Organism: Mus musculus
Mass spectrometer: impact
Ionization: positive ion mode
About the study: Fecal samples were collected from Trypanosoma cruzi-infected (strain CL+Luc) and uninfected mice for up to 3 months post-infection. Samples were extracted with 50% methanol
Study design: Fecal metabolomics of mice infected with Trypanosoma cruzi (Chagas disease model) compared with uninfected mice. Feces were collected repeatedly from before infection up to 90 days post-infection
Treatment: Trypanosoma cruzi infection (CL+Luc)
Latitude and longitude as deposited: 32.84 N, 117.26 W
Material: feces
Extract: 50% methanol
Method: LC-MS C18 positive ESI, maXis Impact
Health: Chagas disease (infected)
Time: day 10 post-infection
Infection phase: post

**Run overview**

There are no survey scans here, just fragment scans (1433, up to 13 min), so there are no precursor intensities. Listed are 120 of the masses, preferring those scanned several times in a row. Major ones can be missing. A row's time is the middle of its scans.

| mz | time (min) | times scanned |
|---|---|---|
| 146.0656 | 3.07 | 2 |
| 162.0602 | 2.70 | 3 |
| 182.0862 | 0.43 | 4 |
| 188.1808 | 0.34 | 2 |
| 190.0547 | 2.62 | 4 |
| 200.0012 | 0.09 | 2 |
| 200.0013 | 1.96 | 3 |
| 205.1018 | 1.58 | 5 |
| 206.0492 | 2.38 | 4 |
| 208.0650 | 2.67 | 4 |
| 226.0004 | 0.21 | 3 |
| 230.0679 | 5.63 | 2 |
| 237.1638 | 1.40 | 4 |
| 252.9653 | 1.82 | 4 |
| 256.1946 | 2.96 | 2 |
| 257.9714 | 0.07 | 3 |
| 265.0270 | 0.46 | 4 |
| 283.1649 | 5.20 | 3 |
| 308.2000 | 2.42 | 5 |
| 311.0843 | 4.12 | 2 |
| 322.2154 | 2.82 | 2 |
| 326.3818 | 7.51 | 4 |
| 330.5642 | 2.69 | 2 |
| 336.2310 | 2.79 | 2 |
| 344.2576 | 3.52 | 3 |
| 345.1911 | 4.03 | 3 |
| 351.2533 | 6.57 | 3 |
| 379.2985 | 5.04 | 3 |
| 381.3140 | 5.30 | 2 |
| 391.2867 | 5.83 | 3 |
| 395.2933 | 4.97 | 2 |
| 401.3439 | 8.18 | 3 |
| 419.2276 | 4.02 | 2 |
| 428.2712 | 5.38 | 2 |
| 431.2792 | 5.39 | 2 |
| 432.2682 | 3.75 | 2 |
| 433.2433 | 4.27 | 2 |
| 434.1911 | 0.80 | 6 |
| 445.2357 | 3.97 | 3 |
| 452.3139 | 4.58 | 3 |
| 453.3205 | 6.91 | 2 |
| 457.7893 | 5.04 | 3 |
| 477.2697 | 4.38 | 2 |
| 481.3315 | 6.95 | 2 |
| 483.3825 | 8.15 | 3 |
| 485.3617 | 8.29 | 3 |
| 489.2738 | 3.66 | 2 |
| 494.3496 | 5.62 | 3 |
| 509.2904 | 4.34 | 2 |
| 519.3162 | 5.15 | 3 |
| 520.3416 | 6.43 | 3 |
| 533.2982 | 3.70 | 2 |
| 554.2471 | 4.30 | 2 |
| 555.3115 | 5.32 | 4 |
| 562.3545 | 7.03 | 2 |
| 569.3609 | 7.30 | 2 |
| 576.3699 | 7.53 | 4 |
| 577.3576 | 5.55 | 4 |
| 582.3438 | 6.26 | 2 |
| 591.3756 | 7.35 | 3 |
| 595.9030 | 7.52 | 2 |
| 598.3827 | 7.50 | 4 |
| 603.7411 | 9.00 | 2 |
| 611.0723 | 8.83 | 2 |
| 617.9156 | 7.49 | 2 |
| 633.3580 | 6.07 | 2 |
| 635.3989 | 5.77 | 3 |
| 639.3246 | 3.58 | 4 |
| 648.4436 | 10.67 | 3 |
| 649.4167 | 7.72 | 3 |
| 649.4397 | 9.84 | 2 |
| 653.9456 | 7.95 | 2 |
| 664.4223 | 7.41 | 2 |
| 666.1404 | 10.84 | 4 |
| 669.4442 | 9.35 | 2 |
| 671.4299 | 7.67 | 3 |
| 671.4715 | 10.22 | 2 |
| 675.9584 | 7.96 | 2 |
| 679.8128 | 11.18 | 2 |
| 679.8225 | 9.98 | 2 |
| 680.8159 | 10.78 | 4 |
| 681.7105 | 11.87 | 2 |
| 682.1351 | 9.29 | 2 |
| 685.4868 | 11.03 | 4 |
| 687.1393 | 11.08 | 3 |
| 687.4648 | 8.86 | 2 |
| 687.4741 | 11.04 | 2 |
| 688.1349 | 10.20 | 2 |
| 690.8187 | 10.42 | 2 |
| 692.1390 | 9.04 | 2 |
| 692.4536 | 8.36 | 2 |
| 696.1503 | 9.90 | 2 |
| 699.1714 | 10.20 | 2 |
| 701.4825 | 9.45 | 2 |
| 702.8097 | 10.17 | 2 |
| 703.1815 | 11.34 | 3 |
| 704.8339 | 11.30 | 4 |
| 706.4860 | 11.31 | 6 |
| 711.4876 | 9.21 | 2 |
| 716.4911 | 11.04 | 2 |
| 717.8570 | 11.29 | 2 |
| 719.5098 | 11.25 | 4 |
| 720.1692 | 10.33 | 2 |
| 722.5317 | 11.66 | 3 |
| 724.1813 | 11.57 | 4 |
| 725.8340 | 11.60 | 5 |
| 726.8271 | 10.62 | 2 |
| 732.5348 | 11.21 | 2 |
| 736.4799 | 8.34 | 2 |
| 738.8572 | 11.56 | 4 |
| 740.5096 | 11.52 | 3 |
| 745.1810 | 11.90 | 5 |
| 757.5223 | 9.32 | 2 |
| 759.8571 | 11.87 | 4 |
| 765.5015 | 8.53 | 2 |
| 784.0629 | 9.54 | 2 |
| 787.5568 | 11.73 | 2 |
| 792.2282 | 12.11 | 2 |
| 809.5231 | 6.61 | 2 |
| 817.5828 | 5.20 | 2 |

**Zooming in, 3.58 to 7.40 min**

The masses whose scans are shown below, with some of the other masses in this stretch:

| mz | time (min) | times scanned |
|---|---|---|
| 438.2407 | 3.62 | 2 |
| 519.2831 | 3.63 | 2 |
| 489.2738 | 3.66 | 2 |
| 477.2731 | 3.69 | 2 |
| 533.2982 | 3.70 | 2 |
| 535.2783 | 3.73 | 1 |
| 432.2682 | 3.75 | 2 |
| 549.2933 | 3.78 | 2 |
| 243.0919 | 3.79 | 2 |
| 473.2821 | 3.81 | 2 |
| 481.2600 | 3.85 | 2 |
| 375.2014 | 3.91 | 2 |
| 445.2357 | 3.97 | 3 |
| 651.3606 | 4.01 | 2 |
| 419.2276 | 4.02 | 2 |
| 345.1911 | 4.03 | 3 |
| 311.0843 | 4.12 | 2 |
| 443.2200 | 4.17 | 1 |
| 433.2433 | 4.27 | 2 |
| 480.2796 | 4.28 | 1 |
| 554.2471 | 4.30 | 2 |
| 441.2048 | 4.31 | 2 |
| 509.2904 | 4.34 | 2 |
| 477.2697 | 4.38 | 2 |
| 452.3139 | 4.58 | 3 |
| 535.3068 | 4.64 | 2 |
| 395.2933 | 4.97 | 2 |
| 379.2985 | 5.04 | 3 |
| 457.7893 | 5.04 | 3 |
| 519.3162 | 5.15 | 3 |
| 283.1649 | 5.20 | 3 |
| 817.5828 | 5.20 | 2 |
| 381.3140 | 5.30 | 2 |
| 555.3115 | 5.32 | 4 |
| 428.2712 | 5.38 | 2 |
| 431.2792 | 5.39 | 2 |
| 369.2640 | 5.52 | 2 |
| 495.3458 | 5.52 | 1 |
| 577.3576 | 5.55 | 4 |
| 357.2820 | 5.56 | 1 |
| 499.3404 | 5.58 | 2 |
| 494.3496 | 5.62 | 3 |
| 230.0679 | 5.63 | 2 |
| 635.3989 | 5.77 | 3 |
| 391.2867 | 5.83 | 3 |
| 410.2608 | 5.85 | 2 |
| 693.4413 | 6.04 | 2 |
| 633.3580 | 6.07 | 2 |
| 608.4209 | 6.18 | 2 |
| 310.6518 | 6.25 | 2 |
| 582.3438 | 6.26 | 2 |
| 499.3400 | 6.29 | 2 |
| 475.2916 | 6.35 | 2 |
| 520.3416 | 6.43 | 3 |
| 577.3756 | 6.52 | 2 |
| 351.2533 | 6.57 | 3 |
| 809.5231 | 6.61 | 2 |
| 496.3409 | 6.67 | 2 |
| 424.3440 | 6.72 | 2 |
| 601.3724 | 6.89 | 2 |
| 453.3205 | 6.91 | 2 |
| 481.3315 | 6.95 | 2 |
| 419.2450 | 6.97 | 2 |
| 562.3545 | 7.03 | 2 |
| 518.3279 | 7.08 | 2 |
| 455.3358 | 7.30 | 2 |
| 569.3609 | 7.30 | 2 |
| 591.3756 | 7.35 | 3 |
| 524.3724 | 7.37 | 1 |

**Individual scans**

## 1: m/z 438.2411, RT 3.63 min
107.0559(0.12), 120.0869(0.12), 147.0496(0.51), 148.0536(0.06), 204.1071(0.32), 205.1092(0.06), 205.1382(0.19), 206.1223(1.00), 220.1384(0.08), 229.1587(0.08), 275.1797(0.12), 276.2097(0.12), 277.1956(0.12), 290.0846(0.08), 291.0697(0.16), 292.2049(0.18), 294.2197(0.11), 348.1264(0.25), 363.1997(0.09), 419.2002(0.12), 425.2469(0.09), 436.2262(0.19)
Best ion formula, uncertain: C25H32N3O4+. Much of the strong signal is not assigned to this ion.

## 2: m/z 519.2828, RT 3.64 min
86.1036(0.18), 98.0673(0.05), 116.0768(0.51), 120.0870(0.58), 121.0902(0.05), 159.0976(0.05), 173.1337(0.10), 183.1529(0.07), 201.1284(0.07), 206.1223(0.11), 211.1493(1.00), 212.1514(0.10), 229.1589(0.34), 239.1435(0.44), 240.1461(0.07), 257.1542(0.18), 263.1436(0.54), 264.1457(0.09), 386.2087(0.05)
Likely formula C26H38N4O7 ([M+H]+, ion C26H39N4O7+). Confidence 0.91. Class: Carboxylic acids and derivatives.
Peaks: 386.2087 C21H28N3O4+ (C5H11NO3 lost); 263.1436 C19H19O+; 257.1542 C17H21O2+; 239.1435 C17H19O+; 229.1589 C16H21O+; 211.1493 C16H19+; 201.1284 C14H17O+; 173.1337 C13H17+

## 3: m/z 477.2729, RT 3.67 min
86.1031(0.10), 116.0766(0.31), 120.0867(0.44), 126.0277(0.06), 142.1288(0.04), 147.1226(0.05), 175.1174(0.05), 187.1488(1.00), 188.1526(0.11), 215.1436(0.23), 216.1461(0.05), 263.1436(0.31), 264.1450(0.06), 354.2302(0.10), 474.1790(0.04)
Likely formula C24H36N4O6 ([M+H]+, ion C24H37N4O6+). Confidence 0.98.
Peaks: 354.2302 C19H32NO5+ (C5H5N3O lost); 215.1436 C15H19O+; 187.1488 C14H19+
Structure candidates for C24H36N4O6 [M+H]+, most likely first: CCC(C)C(NC(=O)C(N)C(C)O)C(=O)NC(Cc1ccccc1)C(=O)N1CCCC1C(=O)O (in silico): 13%; CC(C)CC(NC(=O)C(N)C(C)O)C(=O)NC(Cc1ccccc1)C(=O)N1CCCC1C(=O)O (in silico): 8%; other: 79%

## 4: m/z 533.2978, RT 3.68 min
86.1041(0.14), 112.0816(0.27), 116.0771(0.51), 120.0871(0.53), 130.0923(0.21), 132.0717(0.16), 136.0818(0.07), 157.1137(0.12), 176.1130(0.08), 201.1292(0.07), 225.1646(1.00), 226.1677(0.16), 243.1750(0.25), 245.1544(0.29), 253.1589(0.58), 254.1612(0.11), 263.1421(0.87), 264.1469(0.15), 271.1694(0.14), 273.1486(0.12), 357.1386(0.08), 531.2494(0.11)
Likely formula C27H40N4O7 ([M+H]+, ion C27H41N4O7+). Confidence 0.90.
Peaks: 357.1386 C20H21O6+ (C7H20N4O lost); 263.1421 C14H19N2O3+; 245.1544 C16H21O2+; 243.1750 C17H23O+; 225.1646 C17H21+; 201.1292 C14H17O+

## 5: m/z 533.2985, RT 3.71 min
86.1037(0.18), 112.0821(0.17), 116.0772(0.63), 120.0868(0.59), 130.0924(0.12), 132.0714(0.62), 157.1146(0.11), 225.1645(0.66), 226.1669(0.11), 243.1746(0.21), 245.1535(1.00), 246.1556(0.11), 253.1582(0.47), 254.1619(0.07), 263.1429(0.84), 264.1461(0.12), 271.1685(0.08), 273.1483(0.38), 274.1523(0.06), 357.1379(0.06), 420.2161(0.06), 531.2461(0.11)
Best ion formula, uncertain: C27H41N4O7+. Confidence 0.58.
Peaks: 357.1379 C20H21O6+ (C7H20N4O lost); 225.1645 C17H21+

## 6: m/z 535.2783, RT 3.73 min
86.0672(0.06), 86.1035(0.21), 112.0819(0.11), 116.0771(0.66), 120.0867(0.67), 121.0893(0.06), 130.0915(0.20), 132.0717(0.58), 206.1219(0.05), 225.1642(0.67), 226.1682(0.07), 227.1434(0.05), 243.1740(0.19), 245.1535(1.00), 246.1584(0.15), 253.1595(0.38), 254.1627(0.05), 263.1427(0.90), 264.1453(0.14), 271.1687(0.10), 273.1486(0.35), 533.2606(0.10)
Likely formula C26H38N4O8 ([M+H]+, ion C26H39N4O8+). Confidence 0.93. Class: Polypeptides.
Peaks: 253.1595 C18H21O+; 227.1434 C16H19O+; 225.1642 C17H21+

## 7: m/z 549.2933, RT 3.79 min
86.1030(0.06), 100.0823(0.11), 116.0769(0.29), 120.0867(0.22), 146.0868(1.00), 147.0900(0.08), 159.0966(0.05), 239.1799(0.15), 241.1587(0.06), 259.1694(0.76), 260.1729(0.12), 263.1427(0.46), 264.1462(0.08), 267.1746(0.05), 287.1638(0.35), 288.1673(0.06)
Best ion formula, uncertain: C27H41N4O8+.

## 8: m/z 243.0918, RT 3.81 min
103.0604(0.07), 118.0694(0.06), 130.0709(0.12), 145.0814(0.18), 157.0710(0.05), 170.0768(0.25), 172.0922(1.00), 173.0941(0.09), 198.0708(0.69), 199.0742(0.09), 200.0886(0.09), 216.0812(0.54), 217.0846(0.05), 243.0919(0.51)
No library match. Tentative formulas, best first: C9H15N4O2S+ 0.22. Mass differences fit HCN to 216.0812, CH3NO to 198.0708.

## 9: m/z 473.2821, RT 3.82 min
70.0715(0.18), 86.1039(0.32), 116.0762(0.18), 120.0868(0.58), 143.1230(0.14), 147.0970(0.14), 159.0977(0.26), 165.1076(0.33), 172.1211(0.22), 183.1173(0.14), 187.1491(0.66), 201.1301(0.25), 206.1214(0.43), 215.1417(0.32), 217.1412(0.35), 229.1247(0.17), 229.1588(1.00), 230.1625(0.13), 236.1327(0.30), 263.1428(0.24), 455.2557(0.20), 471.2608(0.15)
Likely formula C22H40N4O5S ([M+H]+, ion C22H41N4O5S+). A better scan would help confirm this. Confidence 0.80.
Peaks: 236.1327 C10H22NO3S+; 229.1247 C15H17O2+; 215.1417 C10H19N2O3+; 206.1214 C9H20NO2S+; 187.1491 C14H19+; 183.1173 C14H15+; 165.1076 C6H17N2OS+; 147.0970 C6H15N2S+

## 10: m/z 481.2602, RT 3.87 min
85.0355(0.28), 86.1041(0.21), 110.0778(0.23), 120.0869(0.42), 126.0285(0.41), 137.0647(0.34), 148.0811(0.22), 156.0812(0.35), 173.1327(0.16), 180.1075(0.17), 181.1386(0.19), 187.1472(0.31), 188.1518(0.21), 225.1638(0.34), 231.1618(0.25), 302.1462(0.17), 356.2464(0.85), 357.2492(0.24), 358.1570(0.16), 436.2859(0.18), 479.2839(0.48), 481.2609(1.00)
Likely formula C21H40N2O8S ([M+H]+, ion C21H41N2O8S+). Confidence 0.89. Class: Fatty Acyls. A better scan would help confirm this.
Peaks: 481.2609 C21H41N2O8S+ precursor; 358.1570 C13H28NO8S+ (C8H13N lost); 356.2464 C19H34NO5+ (C2H7NO3S lost); 302.1462 C14H24NO4S+ (C7H17NO4 lost); 231.1618 C12H23O4+; 225.1638 C17H21+; 180.1075 C7H18NO2S+; 173.1327 C13H17+; 156.0812 C11H10N+; 148.0811 C6H14NOS+; 137.0647 C5H13O2S+
Structure candidates for C21H40N2O8S [M+H]+, most likely first: C[N+](C)(C)CC(CC(=O)[O-])OC(=O)CCCCCCCCCCC(=O)NCCS(=O)(=O)O (in silico): 18%; other: 82%

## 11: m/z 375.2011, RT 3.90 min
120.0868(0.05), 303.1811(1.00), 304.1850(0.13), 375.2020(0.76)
Likely formula C16H32O8 ([M+Na]+, ion C16H32NaO8+). Confidence 0.95.
Structure candidates for C16H32O8 [M+Na]+, most likely first: CCCOCCOCCOCCOCCOCCOCCC(=O)O: 10%; CC(C)OCCOCCOCCOCCOCCOCCC(=O)O: 8%; other: 82%

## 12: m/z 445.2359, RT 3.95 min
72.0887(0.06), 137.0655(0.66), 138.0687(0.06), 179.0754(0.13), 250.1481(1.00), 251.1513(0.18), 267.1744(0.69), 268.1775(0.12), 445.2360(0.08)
[M+H]+ of C24H32N2O6; best candidate, uncertain: JBIR-94, COc1cc(CCC(=O)NCCCCNC(=O)CCc2ccc(O)c(OC)c2)ccc1O. Confidence 0.67. Class: Phenols.
Structure candidates for C24H32N2O6 [M+H]+, most likely first: JBIR-94, COc1cc(CCC(=O)NCCCCNC(=O)CCc2ccc(O)c(OC)c2)ccc1O: 67%; other: 33%

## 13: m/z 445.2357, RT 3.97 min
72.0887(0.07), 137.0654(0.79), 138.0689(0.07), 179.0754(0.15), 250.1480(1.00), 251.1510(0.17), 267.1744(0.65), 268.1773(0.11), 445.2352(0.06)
[M+H]+ of C24H32N2O6; best candidate, uncertain: JBIR-94, COc1cc(CCC(=O)NCCCCNC(=O)CCc2ccc(O)c(OC)c2)ccc1O. Confidence 0.67. Class: Phenols.
Structure candidates for C24H32N2O6 [M+H]+, most likely first: JBIR-94, COc1cc(CCC(=O)NCCCCNC(=O)CCc2ccc(O)c(OC)c2)ccc1O: 67%; other: 33%

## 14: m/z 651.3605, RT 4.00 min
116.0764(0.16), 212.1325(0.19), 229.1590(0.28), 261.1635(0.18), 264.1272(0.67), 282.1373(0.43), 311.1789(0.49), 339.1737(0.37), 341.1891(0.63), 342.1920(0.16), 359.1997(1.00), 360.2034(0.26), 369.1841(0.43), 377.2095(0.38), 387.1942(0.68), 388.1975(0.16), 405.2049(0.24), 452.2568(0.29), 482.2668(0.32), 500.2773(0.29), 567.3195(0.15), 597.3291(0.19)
Likely formula C32H50N4O10 ([M+H]+, ion C32H51N4O10+). Confidence 0.94.
Peaks: 597.3291 C32H45N4O7+ (3 H2O lost); 500.2773 C27H38N3O6+ (C5H13NO4 lost); 405.2049 C21H29N2O6+; 387.1942 C21H27N2O5+; 377.2095 C20H29N2O5+; 369.1841 C21H25N2O4+; 359.1997 C20H27N2O4+; 282.1373 C14H20NO5+; 229.1590 C16H21O+
Structure candidates for C32H50N4O10 [M+H]+, most likely first: CC(C)CC(NC(=O)C(Cc1ccccc1)NCC(=O)C(O)C(O)C(O)CO)C(=O)NC(CC(C)C)C(=O)N1CCCC1C(=O)O (in silico): 18%; other: 82%

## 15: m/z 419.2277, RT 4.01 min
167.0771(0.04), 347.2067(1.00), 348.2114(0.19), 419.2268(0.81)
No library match. Tentative formulas, best first: C22H29F2N4O2+ 0.75. The first would be C22H28F2N4O2 as [M+H]+.

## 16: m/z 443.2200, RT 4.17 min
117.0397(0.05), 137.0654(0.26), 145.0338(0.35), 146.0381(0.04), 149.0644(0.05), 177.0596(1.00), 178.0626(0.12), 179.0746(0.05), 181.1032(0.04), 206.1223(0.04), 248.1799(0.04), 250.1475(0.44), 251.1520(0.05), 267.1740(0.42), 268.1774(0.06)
Ion formula C24H31N2O6+; adduct and structure open. Confidence 0.95.
Peaks: 181.1032 C14H13+

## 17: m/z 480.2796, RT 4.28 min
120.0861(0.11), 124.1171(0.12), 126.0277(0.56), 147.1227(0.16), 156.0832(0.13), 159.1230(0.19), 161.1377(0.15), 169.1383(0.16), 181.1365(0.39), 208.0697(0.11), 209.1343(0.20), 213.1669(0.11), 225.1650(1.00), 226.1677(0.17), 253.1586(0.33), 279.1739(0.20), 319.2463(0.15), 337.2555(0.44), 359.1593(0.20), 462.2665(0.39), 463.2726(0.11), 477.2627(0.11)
Ion formula C26H42NO5S+; adduct and structure open. Confidence 0.94. Class: Steroids and steroid derivatives.
Peaks: 462.2665 C26H40NO4S+ (H2O lost); 253.1586 C18H21O+; 225.1650 C17H21+; 209.1343 C16H17+; 161.1377 C9H21S+; 156.0832 C11H10N+; 120.0861 C5H14NS+

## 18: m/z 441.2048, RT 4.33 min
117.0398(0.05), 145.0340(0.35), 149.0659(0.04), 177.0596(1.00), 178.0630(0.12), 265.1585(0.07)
[M+H]+ of C24H28N2O6: Diferuloyl putrescine, COc1cc(C=CC(=O)NCCCCNC(=O)C=Cc2ccc(O)c(OC)c2)ccc1O. Confidence 0.93. Class: Cinnamic acids and derivatives.
Structure candidates for C24H28N2O6 [M+H]+, most likely first: Diferuloyl putrescine, COc1cc(C=CC(=O)NCCCCNC(=O)C=Cc2ccc(O)c(OC)c2)ccc1O: 93%; other: 7%

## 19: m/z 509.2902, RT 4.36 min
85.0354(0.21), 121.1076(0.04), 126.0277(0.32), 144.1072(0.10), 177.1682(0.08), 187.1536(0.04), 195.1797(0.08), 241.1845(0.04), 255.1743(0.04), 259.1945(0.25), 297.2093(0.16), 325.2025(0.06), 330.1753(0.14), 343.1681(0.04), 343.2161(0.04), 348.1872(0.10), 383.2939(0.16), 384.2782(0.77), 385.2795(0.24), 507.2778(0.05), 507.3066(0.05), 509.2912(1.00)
Likely formula C23H44N2O8S ([M+H]+, ion C23H45N2O8S+). Confidence 0.94. Class: Fatty Acyls.
Peaks: 509.2912 C23H45N2O8S+ precursor; 384.2782 C21H38NO5+ (C2H7NO3S lost); 383.2939 C21H39N2O4+ (C2H6O4S lost); 348.1872 C16H30NO5S+ (C7H15NO3 lost); 330.1753 C16H28NO4S+ (C7H17NO4 lost); 325.2025 C18H29O5+; 297.2093 C17H29O4+; 187.1536 C11H23S+
Structure candidates for C23H44N2O8S [M+H]+, most likely first: C[N+](C)(C)CC(CC(=O)[O-])OC(=O)CCCCCCCCCCCCC(=O)NCCS(=O)(=O)O (in silico): 22%; other: 78%

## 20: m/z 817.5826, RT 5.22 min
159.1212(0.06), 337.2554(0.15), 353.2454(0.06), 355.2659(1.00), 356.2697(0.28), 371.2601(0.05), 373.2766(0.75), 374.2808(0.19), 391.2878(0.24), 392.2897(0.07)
Best ion formula, uncertain: C48H81O10+. Confidence 0.72.
Peaks: 391.2878 C24H39O4+; 373.2766 C24H37O3+; 371.2601 C24H35O3+; 355.2659 C24H35O2+; 337.2554 C24H33O+

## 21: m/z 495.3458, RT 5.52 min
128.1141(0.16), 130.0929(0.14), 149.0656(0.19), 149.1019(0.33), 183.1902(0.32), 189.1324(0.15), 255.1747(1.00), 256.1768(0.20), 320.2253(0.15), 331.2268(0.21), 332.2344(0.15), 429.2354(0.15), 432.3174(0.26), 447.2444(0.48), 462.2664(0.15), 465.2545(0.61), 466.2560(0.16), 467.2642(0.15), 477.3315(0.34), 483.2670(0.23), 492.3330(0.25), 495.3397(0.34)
Best ion formula, uncertain: C27H47N2O6+. A better scan would help confirm this. Much of the strong signal is not assigned to this ion.

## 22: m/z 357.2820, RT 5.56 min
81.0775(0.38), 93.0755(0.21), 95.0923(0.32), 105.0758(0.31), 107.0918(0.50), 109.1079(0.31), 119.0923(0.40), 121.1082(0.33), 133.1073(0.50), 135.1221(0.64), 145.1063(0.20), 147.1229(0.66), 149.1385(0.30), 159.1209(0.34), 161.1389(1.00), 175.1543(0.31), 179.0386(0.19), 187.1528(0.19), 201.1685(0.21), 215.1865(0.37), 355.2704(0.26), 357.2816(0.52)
Best ion formula, uncertain: C24H37O2+. Much of the strong signal is not assigned to this ion.

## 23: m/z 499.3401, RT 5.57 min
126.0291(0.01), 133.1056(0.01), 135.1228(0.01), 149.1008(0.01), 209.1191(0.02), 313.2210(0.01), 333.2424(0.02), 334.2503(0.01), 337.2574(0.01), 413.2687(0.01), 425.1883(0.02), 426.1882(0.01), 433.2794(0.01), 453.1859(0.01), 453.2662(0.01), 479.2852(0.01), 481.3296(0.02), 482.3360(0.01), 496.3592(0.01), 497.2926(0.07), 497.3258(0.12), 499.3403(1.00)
Best ion formula, uncertain: C29H48NaO5+. A better scan would help confirm this.

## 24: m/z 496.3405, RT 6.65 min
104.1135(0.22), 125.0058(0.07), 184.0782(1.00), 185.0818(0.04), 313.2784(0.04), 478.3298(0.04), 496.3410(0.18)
Ion formula C24H51NO7P+; adduct and structure open. Confidence 0.99. Class: Glycerophospholipids.
Peaks: 496.3410 C24H51NO7P+ precursor; 478.3298 C24H49NO6P+ (H2O lost); 184.0782 C12H10NO+

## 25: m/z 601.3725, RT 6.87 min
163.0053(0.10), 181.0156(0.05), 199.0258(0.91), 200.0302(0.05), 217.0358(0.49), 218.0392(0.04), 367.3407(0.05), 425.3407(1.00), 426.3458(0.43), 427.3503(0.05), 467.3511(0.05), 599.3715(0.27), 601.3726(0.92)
Ion formula C33H54NaO8+; adduct and structure open. Confidence 0.94. Class: Steroids and steroid derivatives. This ion alone may not settle the call.
Peaks: 601.3726 C33H54NaO8+ precursor; 425.3407 C27H46NaO2+ (C6H8O6 lost); 367.3407 C27H43+; 217.0358 C8H9O7+; 199.0258 C8H7O6+; 181.0156 C8H5O5+

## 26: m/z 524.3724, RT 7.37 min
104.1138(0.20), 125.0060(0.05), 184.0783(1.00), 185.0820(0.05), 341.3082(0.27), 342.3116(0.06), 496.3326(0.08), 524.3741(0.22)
Ion formula C26H55NO7P+; adduct and structure open. Confidence 1.00. Class: Glycerophospholipids.
Peaks: 524.3741 C26H55NO7P+ precursor; 341.3082 C21H41O3+ (C5H14NO4P lost); 184.0783 C12H10NO+

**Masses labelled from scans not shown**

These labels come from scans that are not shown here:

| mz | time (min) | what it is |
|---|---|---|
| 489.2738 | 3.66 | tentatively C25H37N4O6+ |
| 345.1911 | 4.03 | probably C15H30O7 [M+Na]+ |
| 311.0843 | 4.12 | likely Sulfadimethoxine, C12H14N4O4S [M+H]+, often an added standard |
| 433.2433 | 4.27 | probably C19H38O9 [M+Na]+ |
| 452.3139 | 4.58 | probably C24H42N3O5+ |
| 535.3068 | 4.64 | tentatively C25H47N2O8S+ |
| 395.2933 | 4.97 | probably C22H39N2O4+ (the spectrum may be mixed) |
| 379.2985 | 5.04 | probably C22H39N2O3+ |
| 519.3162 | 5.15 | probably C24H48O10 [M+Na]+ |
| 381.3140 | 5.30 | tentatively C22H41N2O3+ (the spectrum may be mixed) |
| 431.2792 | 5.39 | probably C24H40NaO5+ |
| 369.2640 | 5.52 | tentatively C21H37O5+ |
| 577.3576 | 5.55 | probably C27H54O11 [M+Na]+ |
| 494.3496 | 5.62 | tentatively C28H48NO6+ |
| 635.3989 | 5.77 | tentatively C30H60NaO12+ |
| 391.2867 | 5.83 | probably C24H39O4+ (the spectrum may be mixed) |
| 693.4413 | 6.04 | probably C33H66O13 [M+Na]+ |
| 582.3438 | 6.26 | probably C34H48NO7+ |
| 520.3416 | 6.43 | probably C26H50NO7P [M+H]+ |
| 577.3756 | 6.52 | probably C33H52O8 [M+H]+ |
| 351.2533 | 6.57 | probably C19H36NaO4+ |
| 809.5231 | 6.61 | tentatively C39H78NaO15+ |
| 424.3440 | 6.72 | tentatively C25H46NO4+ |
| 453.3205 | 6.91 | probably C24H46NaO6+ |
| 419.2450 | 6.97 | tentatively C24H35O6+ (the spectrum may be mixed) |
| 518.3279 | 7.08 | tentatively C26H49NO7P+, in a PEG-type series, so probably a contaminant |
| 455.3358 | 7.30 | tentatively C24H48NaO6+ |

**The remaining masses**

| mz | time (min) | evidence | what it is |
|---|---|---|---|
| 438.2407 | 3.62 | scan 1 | tentatively C25H32N3O4+ (the spectrum may be mixed) |
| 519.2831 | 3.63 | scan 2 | probably C26H38N4O7 [M+H]+ |
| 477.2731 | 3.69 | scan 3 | probably C24H36N4O6 [M+H]+ |
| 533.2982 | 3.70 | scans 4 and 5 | probably C27H40N4O7 [M+H]+ |
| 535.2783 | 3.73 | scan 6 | probably C26H38N4O8 [M+H]+ |
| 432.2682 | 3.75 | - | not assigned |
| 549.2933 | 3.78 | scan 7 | tentatively C27H41N4O8+ |
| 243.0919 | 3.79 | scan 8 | not assigned |
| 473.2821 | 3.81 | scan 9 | probably C22H40N4O5S [M+H]+ |
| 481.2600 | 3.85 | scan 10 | probably C21H40N2O8S [M+H]+ |
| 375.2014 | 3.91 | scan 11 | probably C16H32O8 [M+Na]+, in a PEG-type series, so probably a contaminant |
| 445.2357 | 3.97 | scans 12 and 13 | tentatively JBIR-94, C24H32N2O6 [M+H]+ |
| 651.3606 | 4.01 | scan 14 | probably C32H50N4O10 [M+H]+ |
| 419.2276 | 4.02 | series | probably an ethoxylated polymer, one of a series 44.026 Da apart in neutral mass |
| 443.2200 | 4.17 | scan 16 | C24H31N2O6+ |
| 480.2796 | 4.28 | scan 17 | C26H42NO5S+ |
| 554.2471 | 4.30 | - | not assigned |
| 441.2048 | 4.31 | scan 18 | Diferuloyl putrescine, C24H28N2O6 [M+H]+ |
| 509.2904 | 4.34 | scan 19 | probably C23H44N2O8S [M+H]+ |
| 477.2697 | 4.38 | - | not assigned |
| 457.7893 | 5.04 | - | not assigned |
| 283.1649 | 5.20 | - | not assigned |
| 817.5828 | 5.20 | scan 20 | tentatively C48H81O10+ |
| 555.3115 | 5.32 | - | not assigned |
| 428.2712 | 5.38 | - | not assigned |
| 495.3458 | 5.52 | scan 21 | tentatively C27H47N2O6+ (the spectrum may be mixed) |
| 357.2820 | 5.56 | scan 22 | tentatively C24H37O2+ (the spectrum may be mixed) |
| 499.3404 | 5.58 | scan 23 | tentatively C29H48NaO5+ |
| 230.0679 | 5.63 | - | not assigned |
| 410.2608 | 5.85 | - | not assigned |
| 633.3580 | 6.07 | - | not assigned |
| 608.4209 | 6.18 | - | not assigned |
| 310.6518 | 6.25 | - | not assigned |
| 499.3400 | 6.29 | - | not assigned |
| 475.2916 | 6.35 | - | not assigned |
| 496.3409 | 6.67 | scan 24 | C24H51NO7P+ |
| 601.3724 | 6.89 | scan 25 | probably C33H54NaO8+ |
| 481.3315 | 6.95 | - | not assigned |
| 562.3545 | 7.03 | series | probably an ethoxylated polymer, one of a series 44.026 Da apart in neutral mass |
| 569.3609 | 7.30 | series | probably an ethoxylated polymer, one of a series 44.026 Da apart in neutral mass |
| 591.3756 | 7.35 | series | probably an ethoxylated polymer, one of a series 44.026 Da apart in neutral mass |
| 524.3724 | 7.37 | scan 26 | C26H55NO7P+ |